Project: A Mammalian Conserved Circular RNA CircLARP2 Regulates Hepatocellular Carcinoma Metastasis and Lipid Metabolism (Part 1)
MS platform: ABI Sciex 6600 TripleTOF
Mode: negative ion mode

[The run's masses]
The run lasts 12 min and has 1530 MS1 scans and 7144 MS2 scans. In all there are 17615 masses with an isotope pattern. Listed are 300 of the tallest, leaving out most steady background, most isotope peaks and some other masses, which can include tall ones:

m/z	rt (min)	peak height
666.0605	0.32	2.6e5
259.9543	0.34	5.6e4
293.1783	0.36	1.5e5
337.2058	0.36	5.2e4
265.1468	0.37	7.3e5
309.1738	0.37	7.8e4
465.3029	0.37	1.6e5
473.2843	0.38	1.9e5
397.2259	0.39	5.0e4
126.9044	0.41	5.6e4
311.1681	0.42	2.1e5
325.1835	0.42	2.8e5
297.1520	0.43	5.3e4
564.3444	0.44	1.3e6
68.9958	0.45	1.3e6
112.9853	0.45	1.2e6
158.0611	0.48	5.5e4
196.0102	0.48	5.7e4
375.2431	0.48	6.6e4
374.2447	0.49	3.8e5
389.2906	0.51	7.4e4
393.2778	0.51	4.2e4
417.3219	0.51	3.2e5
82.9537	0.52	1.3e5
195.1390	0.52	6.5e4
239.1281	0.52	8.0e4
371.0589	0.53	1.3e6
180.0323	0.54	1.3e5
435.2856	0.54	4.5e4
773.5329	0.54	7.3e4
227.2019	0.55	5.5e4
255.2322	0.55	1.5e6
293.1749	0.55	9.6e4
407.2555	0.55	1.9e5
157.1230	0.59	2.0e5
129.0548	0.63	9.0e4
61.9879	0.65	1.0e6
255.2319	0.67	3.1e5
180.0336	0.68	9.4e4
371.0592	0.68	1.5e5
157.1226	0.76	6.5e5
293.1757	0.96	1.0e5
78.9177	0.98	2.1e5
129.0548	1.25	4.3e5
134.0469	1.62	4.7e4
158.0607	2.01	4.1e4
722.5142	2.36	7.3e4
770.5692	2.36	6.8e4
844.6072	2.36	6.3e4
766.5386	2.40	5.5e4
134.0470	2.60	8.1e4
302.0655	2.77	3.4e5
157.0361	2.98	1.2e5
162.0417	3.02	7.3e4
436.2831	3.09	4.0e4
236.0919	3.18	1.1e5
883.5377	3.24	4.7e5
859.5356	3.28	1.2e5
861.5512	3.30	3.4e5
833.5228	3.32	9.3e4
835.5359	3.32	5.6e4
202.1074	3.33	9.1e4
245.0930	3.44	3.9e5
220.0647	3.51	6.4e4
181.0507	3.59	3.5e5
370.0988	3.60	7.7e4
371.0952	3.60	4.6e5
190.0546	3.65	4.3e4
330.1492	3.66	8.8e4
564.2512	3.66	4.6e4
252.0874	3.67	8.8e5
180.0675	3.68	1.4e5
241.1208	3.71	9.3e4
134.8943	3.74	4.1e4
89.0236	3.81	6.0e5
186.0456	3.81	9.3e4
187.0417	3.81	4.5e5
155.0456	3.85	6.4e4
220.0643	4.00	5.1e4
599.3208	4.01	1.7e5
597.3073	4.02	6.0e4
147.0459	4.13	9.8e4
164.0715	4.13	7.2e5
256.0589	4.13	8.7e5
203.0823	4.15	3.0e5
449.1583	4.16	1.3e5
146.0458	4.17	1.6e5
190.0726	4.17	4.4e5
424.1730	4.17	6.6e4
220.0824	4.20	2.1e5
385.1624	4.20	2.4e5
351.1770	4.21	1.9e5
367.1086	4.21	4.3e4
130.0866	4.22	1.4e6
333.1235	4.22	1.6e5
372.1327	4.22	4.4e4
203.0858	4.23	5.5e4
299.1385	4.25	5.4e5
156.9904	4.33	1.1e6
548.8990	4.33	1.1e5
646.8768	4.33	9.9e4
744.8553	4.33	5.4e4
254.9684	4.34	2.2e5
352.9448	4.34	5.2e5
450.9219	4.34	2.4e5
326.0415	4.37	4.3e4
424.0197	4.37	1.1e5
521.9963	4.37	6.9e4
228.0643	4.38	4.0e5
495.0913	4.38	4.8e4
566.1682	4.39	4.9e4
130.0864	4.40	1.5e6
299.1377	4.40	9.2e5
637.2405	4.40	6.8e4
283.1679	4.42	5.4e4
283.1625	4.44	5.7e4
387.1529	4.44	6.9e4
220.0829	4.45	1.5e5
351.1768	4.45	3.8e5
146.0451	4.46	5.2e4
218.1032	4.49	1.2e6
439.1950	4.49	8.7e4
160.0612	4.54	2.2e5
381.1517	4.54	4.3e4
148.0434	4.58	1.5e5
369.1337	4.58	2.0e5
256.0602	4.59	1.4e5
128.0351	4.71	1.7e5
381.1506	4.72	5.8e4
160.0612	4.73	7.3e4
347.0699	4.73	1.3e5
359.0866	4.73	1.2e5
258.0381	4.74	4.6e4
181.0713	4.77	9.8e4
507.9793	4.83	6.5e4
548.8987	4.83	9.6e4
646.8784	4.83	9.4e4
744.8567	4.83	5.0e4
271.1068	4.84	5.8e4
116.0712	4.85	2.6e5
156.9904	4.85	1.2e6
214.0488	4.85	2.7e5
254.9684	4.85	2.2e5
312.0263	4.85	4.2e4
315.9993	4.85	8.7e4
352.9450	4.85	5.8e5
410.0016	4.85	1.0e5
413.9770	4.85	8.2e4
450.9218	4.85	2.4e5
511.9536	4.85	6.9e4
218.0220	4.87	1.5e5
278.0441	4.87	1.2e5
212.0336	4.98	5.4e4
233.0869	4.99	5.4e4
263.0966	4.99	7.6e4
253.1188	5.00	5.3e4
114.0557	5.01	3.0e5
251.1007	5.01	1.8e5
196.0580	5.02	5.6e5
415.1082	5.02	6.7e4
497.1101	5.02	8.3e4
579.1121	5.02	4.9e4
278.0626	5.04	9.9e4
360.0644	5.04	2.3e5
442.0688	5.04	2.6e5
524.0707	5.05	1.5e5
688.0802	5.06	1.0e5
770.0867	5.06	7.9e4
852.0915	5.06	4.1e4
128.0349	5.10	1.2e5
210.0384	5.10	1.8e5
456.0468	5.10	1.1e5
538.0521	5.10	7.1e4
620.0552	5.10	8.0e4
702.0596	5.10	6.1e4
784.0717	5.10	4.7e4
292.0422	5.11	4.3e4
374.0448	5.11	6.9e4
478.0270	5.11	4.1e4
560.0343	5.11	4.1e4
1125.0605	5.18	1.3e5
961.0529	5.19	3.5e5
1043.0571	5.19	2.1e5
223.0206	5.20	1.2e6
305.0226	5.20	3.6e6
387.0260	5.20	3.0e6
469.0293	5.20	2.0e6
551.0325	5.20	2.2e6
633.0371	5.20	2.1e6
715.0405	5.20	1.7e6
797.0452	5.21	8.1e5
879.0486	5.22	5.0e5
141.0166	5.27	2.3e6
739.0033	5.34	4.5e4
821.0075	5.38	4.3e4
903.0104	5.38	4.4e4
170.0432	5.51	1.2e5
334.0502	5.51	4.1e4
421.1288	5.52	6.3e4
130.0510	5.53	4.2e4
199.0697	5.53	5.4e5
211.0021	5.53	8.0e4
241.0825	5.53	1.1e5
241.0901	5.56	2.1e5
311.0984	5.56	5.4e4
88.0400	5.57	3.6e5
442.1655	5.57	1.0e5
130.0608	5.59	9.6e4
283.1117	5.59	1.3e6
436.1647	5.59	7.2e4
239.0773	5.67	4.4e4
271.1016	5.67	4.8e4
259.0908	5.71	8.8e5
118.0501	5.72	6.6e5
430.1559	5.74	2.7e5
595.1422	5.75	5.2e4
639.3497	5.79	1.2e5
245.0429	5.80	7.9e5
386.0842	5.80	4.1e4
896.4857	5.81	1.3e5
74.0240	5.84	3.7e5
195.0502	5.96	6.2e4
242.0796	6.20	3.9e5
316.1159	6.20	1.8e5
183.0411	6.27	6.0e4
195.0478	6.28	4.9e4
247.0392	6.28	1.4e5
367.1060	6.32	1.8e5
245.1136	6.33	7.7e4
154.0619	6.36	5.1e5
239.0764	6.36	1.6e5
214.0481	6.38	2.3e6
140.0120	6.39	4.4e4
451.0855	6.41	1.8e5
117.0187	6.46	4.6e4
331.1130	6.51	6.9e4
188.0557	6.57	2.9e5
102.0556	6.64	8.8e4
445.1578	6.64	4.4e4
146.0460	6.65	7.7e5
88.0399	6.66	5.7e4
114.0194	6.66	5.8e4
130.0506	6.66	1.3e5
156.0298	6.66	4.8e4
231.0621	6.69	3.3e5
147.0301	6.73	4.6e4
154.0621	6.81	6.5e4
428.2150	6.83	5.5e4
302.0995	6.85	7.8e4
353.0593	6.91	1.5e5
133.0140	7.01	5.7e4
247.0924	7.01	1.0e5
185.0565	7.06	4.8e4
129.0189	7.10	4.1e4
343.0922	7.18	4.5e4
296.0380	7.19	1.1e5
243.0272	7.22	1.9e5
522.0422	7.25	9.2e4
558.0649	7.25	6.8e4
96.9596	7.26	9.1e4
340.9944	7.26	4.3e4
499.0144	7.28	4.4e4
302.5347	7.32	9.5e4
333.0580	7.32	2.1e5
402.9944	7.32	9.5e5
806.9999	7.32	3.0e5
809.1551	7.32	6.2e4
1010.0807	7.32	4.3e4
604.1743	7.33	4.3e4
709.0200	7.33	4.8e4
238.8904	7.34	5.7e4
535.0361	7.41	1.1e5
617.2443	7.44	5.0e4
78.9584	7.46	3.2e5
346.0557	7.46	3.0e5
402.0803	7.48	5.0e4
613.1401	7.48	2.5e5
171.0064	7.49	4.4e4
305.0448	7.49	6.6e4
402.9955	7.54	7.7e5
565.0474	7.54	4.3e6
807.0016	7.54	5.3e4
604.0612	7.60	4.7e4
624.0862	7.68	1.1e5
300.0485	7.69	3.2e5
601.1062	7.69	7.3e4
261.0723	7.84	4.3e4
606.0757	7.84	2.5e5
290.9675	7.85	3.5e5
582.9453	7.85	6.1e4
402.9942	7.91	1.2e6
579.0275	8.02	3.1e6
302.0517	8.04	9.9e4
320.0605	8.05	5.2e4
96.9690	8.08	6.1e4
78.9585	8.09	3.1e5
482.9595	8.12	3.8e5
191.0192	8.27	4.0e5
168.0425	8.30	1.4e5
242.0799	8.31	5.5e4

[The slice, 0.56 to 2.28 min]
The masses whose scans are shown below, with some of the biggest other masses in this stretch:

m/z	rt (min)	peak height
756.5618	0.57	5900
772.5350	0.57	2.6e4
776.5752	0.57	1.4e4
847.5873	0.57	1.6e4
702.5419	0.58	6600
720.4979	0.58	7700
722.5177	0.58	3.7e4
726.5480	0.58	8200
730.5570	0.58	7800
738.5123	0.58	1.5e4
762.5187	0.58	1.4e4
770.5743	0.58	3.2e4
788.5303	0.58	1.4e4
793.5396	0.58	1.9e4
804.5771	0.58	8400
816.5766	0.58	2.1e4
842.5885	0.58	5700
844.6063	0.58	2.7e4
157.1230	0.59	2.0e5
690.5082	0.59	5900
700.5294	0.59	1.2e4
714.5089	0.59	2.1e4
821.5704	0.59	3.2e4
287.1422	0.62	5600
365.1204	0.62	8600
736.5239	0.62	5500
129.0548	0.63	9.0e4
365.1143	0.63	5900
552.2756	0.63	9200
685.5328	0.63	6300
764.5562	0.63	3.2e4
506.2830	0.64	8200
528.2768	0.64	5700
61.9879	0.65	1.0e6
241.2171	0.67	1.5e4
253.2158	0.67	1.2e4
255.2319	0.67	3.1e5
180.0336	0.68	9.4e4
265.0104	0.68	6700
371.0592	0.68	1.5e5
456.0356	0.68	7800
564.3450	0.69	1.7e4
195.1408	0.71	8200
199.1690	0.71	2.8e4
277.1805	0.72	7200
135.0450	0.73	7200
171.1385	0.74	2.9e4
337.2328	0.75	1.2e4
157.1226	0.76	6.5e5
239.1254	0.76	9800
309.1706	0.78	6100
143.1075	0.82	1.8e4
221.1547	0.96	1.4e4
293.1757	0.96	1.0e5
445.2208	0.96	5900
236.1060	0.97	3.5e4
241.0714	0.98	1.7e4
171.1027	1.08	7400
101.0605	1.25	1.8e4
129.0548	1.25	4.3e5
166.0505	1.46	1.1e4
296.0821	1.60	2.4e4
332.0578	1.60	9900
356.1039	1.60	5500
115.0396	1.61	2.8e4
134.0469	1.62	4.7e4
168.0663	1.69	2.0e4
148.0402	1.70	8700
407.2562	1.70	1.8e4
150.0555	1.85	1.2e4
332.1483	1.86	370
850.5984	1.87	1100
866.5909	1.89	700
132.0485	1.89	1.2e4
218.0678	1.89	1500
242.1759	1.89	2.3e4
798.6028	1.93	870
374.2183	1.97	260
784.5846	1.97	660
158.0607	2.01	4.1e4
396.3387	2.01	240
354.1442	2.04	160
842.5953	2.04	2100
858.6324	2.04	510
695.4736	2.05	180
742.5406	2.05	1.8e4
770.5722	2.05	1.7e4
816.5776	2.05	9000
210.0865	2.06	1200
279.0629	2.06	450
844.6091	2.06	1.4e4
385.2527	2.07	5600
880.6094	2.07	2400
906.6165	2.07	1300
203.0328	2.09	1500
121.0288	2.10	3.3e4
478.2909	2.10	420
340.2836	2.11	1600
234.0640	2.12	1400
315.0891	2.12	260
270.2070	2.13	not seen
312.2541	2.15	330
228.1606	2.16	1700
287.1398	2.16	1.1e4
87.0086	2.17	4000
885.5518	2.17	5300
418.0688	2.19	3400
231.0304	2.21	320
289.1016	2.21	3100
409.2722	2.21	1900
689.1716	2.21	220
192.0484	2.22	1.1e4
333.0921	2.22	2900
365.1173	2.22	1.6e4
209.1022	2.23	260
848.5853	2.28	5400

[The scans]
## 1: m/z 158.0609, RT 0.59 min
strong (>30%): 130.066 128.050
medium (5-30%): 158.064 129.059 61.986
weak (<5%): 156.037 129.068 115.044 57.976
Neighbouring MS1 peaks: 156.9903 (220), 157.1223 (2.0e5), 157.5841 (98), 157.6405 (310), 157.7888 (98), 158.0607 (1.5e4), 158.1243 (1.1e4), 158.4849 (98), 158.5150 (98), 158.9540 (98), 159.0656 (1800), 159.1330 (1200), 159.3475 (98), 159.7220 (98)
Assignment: Tentatively Indole-3-acetaldehyde, O=CCc1c[nH]c2ccccc12 (C10H9NO, [M-H]-). (p = 0.57).
Chance of each structure for C10H9NO [M-H]-: Indole-3-acetaldehyde, O=CCc1c[nH]c2ccccc12, p=0.57; not listed, p=0.43
Peaks: 130.066 = C9H8N-; 129.059 = C9H7N-•; 128.050 = C9H6N-

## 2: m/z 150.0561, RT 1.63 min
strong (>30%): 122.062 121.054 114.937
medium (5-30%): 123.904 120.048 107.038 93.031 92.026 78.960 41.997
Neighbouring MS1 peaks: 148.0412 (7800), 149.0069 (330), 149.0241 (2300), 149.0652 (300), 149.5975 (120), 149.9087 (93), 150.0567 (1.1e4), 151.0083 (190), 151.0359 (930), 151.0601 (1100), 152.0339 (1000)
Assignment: C8H8NO2-; most likely C8H9NO2 as [M-H]-. No structure assigned.

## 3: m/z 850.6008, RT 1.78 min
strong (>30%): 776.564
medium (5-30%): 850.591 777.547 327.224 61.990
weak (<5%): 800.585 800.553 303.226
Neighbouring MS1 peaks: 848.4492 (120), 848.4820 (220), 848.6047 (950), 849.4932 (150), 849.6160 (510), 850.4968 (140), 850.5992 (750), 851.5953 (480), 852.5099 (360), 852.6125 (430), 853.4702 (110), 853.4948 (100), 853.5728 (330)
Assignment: Ion formula C48H85NO9P-; adduct and structure open.

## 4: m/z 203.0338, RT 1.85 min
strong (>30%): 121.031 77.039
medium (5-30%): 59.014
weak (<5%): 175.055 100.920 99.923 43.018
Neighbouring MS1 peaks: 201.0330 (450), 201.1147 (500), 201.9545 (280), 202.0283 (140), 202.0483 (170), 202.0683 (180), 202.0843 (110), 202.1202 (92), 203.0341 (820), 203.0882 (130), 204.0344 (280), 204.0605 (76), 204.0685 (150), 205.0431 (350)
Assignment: By mass alone: 77.039 C6H5-, 59.014 C2H3O2-. Formula: undetermined. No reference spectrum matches.

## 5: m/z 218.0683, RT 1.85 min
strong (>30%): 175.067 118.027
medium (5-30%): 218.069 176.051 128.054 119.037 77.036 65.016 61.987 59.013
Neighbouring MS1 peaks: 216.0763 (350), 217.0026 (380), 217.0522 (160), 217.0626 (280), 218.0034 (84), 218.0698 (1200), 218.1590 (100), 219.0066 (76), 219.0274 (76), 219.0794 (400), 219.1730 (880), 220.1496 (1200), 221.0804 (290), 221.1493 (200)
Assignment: Ion formula probably C9H8N5O2-. Much of the strong signal is not assigned to this ion.

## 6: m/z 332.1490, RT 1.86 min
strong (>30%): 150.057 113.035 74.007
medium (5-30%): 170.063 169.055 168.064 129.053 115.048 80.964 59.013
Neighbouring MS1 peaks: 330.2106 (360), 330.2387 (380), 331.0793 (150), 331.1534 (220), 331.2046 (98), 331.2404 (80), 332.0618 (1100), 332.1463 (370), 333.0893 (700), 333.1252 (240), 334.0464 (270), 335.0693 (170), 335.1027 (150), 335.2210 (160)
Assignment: By mass alone: 113.035 C4H5N2O2-, 59.013 C2H3O2-. Formula: undetermined. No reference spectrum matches. The spectrum may be mixed.

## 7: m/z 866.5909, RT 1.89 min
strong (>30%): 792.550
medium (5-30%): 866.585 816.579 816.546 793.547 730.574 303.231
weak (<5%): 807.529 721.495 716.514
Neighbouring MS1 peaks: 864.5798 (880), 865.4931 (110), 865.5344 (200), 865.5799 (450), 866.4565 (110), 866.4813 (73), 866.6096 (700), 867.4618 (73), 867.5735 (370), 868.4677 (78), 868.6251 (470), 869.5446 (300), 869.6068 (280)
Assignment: Ion formula C48H85NO10P-; adduct and structure open. (p = 0.93). Class: Glycerophospholipids.
Peaks: 866.585 = C48H85NO10P- (precursor); 816.579 = C44H83NO10P-; 792.550 = C45H79NO8P-; 730.574 = C41H81NO7P-; 721.495 = C45H70O5P-; 303.231 = C20H31O2-

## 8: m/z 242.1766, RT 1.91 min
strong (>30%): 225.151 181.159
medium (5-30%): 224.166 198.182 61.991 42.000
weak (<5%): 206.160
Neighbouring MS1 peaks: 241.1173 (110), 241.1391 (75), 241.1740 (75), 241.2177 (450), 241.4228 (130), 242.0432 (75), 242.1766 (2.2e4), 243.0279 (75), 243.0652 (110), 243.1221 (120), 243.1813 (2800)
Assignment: C13H24NO3-; most likely C13H25NO3 as [M-H]-. No structure assigned. (p = 0.92). Class: Fatty Acyls. A better scan would help confirm this.
Chance of each structure for C13H25NO3 [M-H]-: 13-amino-13-oxotridecanoic acid, NC(=O)CCCCCCCCCCCC(=O)O (in silico), p=0.14; not listed, p=0.86
Peaks: 224.166 = C13H22NO2-; 181.159 = C12H21O-; 42.000 = CNO-

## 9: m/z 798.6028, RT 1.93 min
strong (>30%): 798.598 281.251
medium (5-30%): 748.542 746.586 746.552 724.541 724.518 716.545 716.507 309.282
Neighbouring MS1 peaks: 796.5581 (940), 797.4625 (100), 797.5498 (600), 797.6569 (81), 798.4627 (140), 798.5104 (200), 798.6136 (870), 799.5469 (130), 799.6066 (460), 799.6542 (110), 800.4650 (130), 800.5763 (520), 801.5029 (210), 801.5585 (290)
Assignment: Ion formula C45H85NO8P-; adduct and structure open.

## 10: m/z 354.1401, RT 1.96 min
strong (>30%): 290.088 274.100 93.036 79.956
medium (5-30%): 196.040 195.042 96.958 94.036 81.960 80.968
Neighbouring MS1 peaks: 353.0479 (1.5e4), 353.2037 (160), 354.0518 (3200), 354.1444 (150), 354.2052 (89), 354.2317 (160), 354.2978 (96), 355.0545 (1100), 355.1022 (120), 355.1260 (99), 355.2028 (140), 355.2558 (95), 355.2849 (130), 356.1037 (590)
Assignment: Formula: undetermined. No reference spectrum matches.

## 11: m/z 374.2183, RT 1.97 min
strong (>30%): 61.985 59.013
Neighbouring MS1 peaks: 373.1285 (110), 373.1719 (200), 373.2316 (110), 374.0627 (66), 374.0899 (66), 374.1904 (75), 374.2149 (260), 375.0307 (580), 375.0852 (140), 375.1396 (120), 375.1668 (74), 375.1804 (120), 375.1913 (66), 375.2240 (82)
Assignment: Ion formula probably C18H32NO7-. (p = 0.81) The spectrum may be mixed.
Peaks: 59.013 = C2H3O2-

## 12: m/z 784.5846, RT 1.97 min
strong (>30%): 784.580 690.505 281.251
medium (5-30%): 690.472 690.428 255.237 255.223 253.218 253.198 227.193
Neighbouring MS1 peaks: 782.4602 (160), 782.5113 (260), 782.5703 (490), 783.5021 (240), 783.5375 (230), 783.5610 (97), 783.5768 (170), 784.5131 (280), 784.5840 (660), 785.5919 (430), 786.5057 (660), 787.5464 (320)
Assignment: Ion formula probably C44H83NO8P-.

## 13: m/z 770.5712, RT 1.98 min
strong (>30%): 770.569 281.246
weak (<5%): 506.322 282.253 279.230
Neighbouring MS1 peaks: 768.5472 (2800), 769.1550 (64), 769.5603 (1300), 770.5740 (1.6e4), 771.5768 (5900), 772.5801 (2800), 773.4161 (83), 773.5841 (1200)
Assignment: Ion formula probably C43H81NO8P-. (p = 0.76). Class: Glycerophospholipids.
Peaks: 770.569 = C43H81NO8P- (precursor); 506.322 = C25H49NO7P-; 281.246 = C18H33O2-

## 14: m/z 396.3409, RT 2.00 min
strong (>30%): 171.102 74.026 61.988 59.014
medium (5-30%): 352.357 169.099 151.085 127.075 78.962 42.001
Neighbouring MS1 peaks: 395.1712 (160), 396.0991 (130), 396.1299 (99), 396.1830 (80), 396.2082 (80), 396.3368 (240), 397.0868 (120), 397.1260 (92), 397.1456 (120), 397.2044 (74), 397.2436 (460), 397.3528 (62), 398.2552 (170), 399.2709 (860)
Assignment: By mass alone: 74.026 C2H4NO2-, 59.014 C2H3O2-. Formula: undetermined. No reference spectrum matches.

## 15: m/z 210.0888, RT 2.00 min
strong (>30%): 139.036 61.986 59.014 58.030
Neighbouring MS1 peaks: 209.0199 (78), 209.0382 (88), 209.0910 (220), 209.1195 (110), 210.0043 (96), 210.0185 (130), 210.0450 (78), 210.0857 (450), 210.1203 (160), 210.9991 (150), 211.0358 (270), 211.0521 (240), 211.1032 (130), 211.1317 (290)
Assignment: Ion formula C9H12N3O3-; adduct and structure open. (p = 0.97).
Peaks: 59.014 = C2H3O2-; 58.030 = C2H4NO-

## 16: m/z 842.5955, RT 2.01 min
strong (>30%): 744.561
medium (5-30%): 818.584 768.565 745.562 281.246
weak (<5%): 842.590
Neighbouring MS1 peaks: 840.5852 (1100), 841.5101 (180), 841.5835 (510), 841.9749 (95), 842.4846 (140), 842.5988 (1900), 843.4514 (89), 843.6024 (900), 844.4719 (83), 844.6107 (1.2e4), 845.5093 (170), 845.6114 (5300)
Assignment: Ion formula probably C46H85NO10P-. A better scan would help confirm this.

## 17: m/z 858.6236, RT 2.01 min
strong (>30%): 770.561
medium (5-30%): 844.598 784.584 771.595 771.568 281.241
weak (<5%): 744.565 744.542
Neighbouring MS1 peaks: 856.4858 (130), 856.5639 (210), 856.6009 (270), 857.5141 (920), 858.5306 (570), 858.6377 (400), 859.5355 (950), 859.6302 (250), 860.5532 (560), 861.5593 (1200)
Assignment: A weak lead: PE 40:2, C45H86NO8P, [M+CH3COO]-. Another ion of the same compound would help confirm this. (p = 0.63).
Peaks: 784.584 = C44H83NO8P-; 770.561 = C47H79O6P-•

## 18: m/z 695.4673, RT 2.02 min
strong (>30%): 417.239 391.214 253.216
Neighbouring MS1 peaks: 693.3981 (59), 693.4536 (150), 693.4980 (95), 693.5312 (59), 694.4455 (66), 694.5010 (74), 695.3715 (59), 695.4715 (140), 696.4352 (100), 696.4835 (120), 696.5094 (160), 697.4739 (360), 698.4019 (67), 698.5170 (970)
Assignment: Ion formula probably C39H68O8P-. (p = 0.83).
Peaks: 417.239 = C21H38O6P-; 253.216 = C16H29O2-

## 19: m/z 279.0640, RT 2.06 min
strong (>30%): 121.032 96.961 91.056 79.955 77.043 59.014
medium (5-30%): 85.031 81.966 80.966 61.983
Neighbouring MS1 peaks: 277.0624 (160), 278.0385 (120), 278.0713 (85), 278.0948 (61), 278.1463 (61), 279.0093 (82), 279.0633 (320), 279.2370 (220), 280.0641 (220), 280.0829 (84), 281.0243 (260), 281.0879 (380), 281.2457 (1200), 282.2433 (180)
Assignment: By mass alone: 91.056 C7H7-, 59.014 C2H3O2-. Formula: undetermined. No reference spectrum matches. The spectrum may be mixed.

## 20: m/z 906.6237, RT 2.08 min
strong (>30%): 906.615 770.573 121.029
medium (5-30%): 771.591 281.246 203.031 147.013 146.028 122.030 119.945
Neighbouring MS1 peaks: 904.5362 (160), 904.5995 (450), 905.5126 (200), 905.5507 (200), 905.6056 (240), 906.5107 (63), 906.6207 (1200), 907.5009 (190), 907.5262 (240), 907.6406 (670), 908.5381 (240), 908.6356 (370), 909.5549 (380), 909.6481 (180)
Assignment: Ion formula probably C51H89NO10P-.
Peaks: 906.615 = C51H89NO10P- (precursor); 771.591 = C44H84O8P-; 281.246 = C18H33O2-; 121.029 = C7H5O2-

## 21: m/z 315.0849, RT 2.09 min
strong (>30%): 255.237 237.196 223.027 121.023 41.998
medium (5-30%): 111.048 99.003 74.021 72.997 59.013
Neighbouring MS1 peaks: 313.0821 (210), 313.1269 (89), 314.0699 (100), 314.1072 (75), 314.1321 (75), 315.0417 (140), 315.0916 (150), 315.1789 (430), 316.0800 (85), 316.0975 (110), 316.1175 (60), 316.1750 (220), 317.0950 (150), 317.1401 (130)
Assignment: By mass alone: 59.013 C2H3O2-. Formula: undetermined. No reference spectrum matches.

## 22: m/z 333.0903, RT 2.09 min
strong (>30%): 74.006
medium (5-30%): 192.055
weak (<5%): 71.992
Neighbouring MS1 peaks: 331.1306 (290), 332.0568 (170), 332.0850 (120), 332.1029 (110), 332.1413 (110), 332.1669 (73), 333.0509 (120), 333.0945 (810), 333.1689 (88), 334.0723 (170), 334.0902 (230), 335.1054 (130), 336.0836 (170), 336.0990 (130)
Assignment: [M-H]- of C16H18N2O4S; probably Penicillin G, CC1(C)SC2C(NC(=O)Cc3ccccc3)C(=O)N2C1C(=O)O or a near isomer. (p = 0.86).
Peaks: 192.055 = C9H8N2O3-•; 74.006 = C2H4NS-

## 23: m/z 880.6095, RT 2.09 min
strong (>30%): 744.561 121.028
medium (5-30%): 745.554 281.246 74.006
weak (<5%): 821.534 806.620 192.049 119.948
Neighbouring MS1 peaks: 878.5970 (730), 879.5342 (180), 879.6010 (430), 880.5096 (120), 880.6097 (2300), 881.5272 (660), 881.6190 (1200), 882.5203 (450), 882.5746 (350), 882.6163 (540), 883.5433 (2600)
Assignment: Ion formula probably C49H87NO10P-. A better scan would help confirm this.

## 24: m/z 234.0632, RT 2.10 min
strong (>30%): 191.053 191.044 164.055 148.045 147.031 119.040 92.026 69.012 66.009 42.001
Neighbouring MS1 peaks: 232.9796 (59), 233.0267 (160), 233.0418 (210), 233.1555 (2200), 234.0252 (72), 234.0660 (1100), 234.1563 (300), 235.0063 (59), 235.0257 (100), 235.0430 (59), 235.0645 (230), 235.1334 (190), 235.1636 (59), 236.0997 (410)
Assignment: Ion formula probably C9H8N5O3-.

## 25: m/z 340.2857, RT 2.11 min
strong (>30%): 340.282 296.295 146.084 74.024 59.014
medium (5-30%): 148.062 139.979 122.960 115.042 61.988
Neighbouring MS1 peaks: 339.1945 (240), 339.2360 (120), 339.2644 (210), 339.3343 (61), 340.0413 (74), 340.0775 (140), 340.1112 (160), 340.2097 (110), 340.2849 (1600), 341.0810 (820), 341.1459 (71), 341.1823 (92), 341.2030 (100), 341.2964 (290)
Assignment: Ion formula C20H38NO3-; adduct and structure open. (p = 1.00).
Peaks: 340.282 = C20H38NO3- (precursor); 296.295 = C19H38NO-; 74.024 = C2H4NO2-; 59.014 = C2H3O2-

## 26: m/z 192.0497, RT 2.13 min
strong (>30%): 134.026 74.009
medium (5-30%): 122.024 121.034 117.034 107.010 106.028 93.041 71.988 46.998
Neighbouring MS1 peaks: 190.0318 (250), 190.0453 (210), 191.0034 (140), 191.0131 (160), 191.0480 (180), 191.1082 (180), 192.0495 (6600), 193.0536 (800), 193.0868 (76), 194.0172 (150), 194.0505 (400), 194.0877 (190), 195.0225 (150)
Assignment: Ion formula C10H10NOS-; adduct and structure open. A better scan would help confirm this. Much of the strong signal is not assigned to this ion.

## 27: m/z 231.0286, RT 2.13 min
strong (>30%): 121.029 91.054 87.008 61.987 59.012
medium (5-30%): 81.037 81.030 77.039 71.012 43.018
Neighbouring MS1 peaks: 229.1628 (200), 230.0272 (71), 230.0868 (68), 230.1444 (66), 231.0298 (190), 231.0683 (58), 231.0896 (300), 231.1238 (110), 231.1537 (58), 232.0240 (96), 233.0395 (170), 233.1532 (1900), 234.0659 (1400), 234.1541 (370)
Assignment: By mass alone: 87.008 C3H3O3-, 77.039 C6H5-. Ranked ion formulas (unconfirmed): C7H8ClN4O3- 0.33. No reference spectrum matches. The spectrum may be mixed.

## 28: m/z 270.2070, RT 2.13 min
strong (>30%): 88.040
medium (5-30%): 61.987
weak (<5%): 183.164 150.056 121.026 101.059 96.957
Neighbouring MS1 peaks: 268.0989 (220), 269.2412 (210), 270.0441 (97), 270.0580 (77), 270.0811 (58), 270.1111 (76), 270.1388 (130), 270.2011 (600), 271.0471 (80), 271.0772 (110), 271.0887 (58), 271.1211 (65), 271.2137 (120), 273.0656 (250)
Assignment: Ion formula probably C15H28NO3-. A better scan would help confirm this. (p = 0.75).
Chance of each structure for C15H29NO3 [M-H]-: N-Dodecanoyl-N-methylglycine, CCCCCCCCCCCC(=O)N(C)CC(=O)O, p=0.26; 2-(dodecanoylamino)propanoic acid, CCCCCCCCCCCC(=O)NC(C)C(=O)O, p=0.10; not listed, p=0.64
Peaks: 88.040 = C3H6NO2-

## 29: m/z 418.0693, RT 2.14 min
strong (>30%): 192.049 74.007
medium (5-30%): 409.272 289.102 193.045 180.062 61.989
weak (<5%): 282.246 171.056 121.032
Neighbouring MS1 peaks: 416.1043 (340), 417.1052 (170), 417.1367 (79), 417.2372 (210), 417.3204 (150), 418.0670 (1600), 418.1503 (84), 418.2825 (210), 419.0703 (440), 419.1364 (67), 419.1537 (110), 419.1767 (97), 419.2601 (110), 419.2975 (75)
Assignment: Ranked ion formulas (unconfirmed): C16H15F3N3O5S- 0.36. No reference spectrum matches.

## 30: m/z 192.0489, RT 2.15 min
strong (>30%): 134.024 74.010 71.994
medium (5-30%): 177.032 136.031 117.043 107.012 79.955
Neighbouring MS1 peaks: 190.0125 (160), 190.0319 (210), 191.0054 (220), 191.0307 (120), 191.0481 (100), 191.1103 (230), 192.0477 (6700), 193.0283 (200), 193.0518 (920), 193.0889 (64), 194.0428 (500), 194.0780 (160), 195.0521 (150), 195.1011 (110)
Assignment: Ion formula C10H10NOS-; adduct and structure open. A better scan would help confirm this. Much of the strong signal is not assigned to this ion.

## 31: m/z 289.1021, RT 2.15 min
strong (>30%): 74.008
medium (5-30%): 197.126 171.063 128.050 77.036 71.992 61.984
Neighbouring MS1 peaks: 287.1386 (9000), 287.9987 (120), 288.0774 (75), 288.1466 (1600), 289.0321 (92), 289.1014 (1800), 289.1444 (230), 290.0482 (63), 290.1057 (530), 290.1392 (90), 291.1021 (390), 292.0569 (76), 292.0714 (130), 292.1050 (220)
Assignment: C15H17N2O2S-; most likely C15H18N2O2S as [M-H]-. No structure assigned. (p = 0.95).
Chance of each structure for C15H18N2O2S [M-H]-: CC1(C)CN2C(=O)C(NC(=O)Cc3ccccc3)C2S1 (in silico), p=0.20; CC1SC2C(NC(=O)Cc3ccccc3)C(=O)N2C1C, p=0.03; not listed, p=0.77
Peaks: 128.050 = C9H6N-; 74.008 = C2H4NS-; 71.992 = C2H2NS-

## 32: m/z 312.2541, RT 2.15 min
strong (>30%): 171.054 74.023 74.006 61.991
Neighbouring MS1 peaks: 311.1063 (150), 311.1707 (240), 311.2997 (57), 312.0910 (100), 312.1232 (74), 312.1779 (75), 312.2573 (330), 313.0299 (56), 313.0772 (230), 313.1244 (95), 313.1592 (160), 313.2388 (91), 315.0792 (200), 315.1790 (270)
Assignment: Ion formula C18H34NO3-; adduct and structure open. Much of the strong signal is not assigned to this ion.

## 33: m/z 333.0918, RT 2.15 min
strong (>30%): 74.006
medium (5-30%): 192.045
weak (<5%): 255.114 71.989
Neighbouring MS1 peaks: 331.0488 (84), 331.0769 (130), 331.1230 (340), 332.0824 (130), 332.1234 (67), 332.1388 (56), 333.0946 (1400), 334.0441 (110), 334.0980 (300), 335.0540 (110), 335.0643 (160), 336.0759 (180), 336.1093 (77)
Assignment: Putatively Penicillin G (C16H18N2O4S, [M-H]-): CC1(C)SC2C(N=C(O)Cc3ccccc3)C(=O)N2C1C(=O)O.
Peaks: 255.114 = C15H15N2O2-; 74.006 = C2H4NS-

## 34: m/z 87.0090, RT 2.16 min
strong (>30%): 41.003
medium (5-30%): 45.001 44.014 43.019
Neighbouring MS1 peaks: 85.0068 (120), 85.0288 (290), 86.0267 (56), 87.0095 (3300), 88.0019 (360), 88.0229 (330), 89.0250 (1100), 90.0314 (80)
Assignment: Ion formula C3H3O3-; adduct and structure open. (p = 1.00).
Peaks: 43.019 = C2H3O-; 41.003 = C2HO-

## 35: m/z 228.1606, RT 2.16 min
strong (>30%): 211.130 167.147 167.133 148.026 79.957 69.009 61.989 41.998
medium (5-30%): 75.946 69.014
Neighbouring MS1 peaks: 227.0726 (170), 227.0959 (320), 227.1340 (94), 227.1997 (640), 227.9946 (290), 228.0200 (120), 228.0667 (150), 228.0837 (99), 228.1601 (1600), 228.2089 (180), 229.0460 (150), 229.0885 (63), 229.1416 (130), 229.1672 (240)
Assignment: Formula: undetermined. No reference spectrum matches.

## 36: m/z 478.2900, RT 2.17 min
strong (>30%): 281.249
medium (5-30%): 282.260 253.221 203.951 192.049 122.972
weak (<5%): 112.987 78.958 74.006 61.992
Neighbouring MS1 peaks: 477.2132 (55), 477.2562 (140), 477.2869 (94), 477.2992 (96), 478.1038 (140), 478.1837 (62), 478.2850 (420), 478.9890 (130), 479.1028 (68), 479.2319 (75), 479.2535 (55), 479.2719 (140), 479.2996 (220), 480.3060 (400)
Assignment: A weak lead: LPE 18:1, C23H46NO7P, [M-H]-. A better scan would help confirm this. (p = 0.65).
Peaks: 281.249 = C18H33O2-

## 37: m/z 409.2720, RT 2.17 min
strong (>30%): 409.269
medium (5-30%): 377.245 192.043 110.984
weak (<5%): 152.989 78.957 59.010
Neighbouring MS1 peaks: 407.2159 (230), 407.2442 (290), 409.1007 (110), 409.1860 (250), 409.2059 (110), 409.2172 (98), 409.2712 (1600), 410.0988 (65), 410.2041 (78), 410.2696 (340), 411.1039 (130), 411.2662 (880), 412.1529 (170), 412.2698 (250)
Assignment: C20H42O6P-; most likely C20H43O6P as [M-H]-. No structure assigned. (p = 0.71).
Chance of each structure for C20H43O6P [M-H]-: mlpa(O-16:0), CCCCCCCCCCCCCCCCOCC(O)COP(=O)(O)OC, p=0.41; CCCCCCCCCCCCCCCCOCC(CO)OP(=O)(O)OC (in silico), p=0.03; not listed, p=0.56
Peaks: 409.269 = C20H42O6P- (precursor); 377.245 = C19H38O5P-; 110.984 = CH4O4P-

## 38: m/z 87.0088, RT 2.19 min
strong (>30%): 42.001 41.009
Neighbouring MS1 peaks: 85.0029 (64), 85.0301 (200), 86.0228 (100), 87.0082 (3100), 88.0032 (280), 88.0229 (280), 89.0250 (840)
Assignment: Ion formula C3H3O3-; adduct and structure open. A better scan would help confirm this. Much of the strong signal is not assigned to this ion.

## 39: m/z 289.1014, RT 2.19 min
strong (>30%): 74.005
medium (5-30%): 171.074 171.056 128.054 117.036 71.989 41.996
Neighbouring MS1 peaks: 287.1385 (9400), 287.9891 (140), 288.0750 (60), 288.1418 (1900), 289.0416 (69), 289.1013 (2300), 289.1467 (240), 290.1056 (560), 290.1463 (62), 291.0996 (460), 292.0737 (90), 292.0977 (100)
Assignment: Ion formula C15H17N2O2S-; adduct and structure open. A better scan would help confirm this.

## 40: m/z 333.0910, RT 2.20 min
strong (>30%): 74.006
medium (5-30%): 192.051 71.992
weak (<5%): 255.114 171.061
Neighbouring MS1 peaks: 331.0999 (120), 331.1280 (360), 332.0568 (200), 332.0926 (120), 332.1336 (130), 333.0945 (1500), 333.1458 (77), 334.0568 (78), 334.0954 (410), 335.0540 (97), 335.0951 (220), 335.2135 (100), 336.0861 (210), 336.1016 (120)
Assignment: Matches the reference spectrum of Penicillin G. Formula C16H18N2O4S, ion [M-H]-, structure CC1(C)SC2C(N=C(O)Cc3ccccc3)C(=O)N2C1C(=O)O.
Peaks: 74.006 = C2H4NS-; 71.992 = C2H2NS-

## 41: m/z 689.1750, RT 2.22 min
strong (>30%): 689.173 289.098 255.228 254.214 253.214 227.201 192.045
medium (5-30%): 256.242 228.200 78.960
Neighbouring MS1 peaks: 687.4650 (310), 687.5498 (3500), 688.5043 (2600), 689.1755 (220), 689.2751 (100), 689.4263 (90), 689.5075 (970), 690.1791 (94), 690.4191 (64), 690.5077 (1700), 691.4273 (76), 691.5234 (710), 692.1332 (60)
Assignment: Ion formula C32H34N4NaO8S2-; adduct and structure open. Another ion of the same compound would help confirm this. The spectrum may be mixed.

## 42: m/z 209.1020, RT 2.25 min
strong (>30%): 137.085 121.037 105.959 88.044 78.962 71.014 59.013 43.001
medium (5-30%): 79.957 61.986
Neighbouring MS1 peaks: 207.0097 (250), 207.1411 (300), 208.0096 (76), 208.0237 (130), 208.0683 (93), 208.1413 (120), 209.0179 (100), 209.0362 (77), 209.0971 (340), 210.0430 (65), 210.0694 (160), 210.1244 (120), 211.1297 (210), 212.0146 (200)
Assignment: By mass alone: 59.013 C2H3O2-. Formula: undetermined. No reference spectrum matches.

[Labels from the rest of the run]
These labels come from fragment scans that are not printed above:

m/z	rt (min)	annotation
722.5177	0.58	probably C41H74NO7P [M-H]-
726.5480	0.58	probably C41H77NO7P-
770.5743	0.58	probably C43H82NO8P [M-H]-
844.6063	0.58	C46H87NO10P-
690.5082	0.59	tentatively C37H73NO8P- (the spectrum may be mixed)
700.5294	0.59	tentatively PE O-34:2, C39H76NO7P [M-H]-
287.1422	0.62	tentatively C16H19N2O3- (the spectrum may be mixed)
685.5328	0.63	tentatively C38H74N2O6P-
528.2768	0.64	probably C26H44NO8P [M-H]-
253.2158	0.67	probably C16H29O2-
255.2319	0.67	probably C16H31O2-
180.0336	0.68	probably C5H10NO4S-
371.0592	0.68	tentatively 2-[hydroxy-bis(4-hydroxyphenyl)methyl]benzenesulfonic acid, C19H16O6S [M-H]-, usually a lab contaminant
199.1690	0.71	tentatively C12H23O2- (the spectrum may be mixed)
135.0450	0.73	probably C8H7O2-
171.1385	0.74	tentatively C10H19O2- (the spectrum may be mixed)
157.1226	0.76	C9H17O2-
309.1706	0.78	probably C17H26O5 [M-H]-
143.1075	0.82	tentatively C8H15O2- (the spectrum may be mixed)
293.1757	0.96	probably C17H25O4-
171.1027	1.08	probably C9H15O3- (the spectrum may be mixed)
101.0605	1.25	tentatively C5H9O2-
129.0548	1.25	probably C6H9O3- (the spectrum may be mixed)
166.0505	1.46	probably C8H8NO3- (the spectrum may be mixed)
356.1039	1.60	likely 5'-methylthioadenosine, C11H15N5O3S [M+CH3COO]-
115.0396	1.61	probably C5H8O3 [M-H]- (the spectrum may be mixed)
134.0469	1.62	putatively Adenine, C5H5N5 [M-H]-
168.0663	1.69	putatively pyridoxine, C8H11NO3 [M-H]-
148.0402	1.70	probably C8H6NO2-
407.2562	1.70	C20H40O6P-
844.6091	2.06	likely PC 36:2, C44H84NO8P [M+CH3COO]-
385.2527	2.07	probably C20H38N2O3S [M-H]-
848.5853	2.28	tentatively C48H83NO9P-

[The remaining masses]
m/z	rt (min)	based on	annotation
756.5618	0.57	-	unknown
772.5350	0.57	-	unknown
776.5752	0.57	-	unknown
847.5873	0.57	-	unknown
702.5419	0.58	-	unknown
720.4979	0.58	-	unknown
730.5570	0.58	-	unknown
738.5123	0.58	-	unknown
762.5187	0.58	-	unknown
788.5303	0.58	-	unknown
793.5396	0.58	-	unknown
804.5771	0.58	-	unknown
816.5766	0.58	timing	probably [M+HCOO]- of the molecule that gives 770.5743 (C43H82NO8P)
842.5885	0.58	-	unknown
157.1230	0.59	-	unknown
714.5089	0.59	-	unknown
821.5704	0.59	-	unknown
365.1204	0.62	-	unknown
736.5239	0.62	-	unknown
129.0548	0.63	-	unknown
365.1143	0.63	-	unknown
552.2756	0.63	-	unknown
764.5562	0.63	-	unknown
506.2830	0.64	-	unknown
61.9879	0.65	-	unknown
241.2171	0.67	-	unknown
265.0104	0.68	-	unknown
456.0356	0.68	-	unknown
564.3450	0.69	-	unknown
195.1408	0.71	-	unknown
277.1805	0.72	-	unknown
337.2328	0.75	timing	probably [2M+Na-2H]- of the molecule that gives 157.1226 (C9H18O2)
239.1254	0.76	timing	probably [M-H+CH3COONa]- of the molecule that gives 157.1226 (C9H18O2)
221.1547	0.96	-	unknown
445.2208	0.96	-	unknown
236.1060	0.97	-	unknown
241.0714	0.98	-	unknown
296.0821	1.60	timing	probably [M-H]- of the molecule that gives 356.1039 (likely 5'-methylthioadenosine)
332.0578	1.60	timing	probably [M+Cl]- of the molecule that gives 356.1039 (likely 5'-methylthioadenosine)
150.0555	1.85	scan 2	probably C8H9NO2 [M-H]-
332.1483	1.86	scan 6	unknown
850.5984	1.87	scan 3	probably C48H85NO9P-
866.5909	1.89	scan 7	C48H85NO10P-
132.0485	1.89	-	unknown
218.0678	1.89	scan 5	tentatively C9H8N5O2- (the spectrum may be mixed)
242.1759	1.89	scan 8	probably C13H25NO3 [M-H]-
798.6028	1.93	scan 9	probably C45H85NO8P-
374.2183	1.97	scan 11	tentatively C18H32NO7- (the spectrum may be mixed)
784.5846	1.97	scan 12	tentatively C44H83NO8P-
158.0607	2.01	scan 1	tentatively Indole-3-acetaldehyde, C10H9NO [M-H]-
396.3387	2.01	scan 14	unknown
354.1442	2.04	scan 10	unknown
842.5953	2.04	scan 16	tentatively C46H85NO10P-
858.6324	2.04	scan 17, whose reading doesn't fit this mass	unknown
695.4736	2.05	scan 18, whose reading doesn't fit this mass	unknown
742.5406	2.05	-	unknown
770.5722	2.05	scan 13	tentatively C43H81NO8P-
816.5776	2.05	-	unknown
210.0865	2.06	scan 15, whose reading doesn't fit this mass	unknown
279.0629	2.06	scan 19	unknown
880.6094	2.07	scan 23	tentatively C49H87NO10P-
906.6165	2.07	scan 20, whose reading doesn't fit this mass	unknown
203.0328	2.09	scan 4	unknown
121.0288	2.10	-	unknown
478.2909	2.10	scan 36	tentatively LPE 18:1, C23H46NO7P [M-H]-
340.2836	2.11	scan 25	C20H38NO3-
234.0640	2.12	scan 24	tentatively C9H8N5O3-
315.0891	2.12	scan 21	unknown
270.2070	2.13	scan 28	tentatively C15H28NO3- (not in the survey scan, so doubtful)
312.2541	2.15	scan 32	probably C18H34NO3- (the spectrum may be mixed)
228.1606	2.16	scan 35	unknown
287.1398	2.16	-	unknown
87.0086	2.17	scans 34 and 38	C3H3O3-
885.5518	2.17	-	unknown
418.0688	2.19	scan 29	unknown
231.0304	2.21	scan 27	unknown
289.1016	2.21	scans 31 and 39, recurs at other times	probably C15H18N2O2S [M-H]- (perhaps background, or a peak's tail)
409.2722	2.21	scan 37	probably C20H43O6P [M-H]-
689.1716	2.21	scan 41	probably C32H34N4NaO8S2- (the spectrum may be mixed)
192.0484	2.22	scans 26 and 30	probably C10H10NOS- (the spectrum may be mixed)
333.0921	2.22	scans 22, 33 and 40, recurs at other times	likely Penicillin G or an isomer, C16H18N2O4S [M-H]- (perhaps background, or a peak's tail)
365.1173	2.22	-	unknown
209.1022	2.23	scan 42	unknown

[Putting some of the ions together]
- At 0.58 min, 2 masses probably come from one molecule, C43H82NO8P: 770.5743 [M-H]- and 816.5766 [M+HCOO]-.
- At 0.76 min, 3 masses probably come from one molecule, C9H18O2: 157.1226 [M-H]-, 239.1254 [M-H+CH3COONa]- and 337.2328 [2M+Na-2H]-.
- At 1.60 min, 3 masses probably come from one molecule, likely 5'-methylthioadenosine (C11H15N5O3S): 356.1039 [M+CH3COO]-, 296.0821 [M-H]- and 332.0578 [M+Cl]-.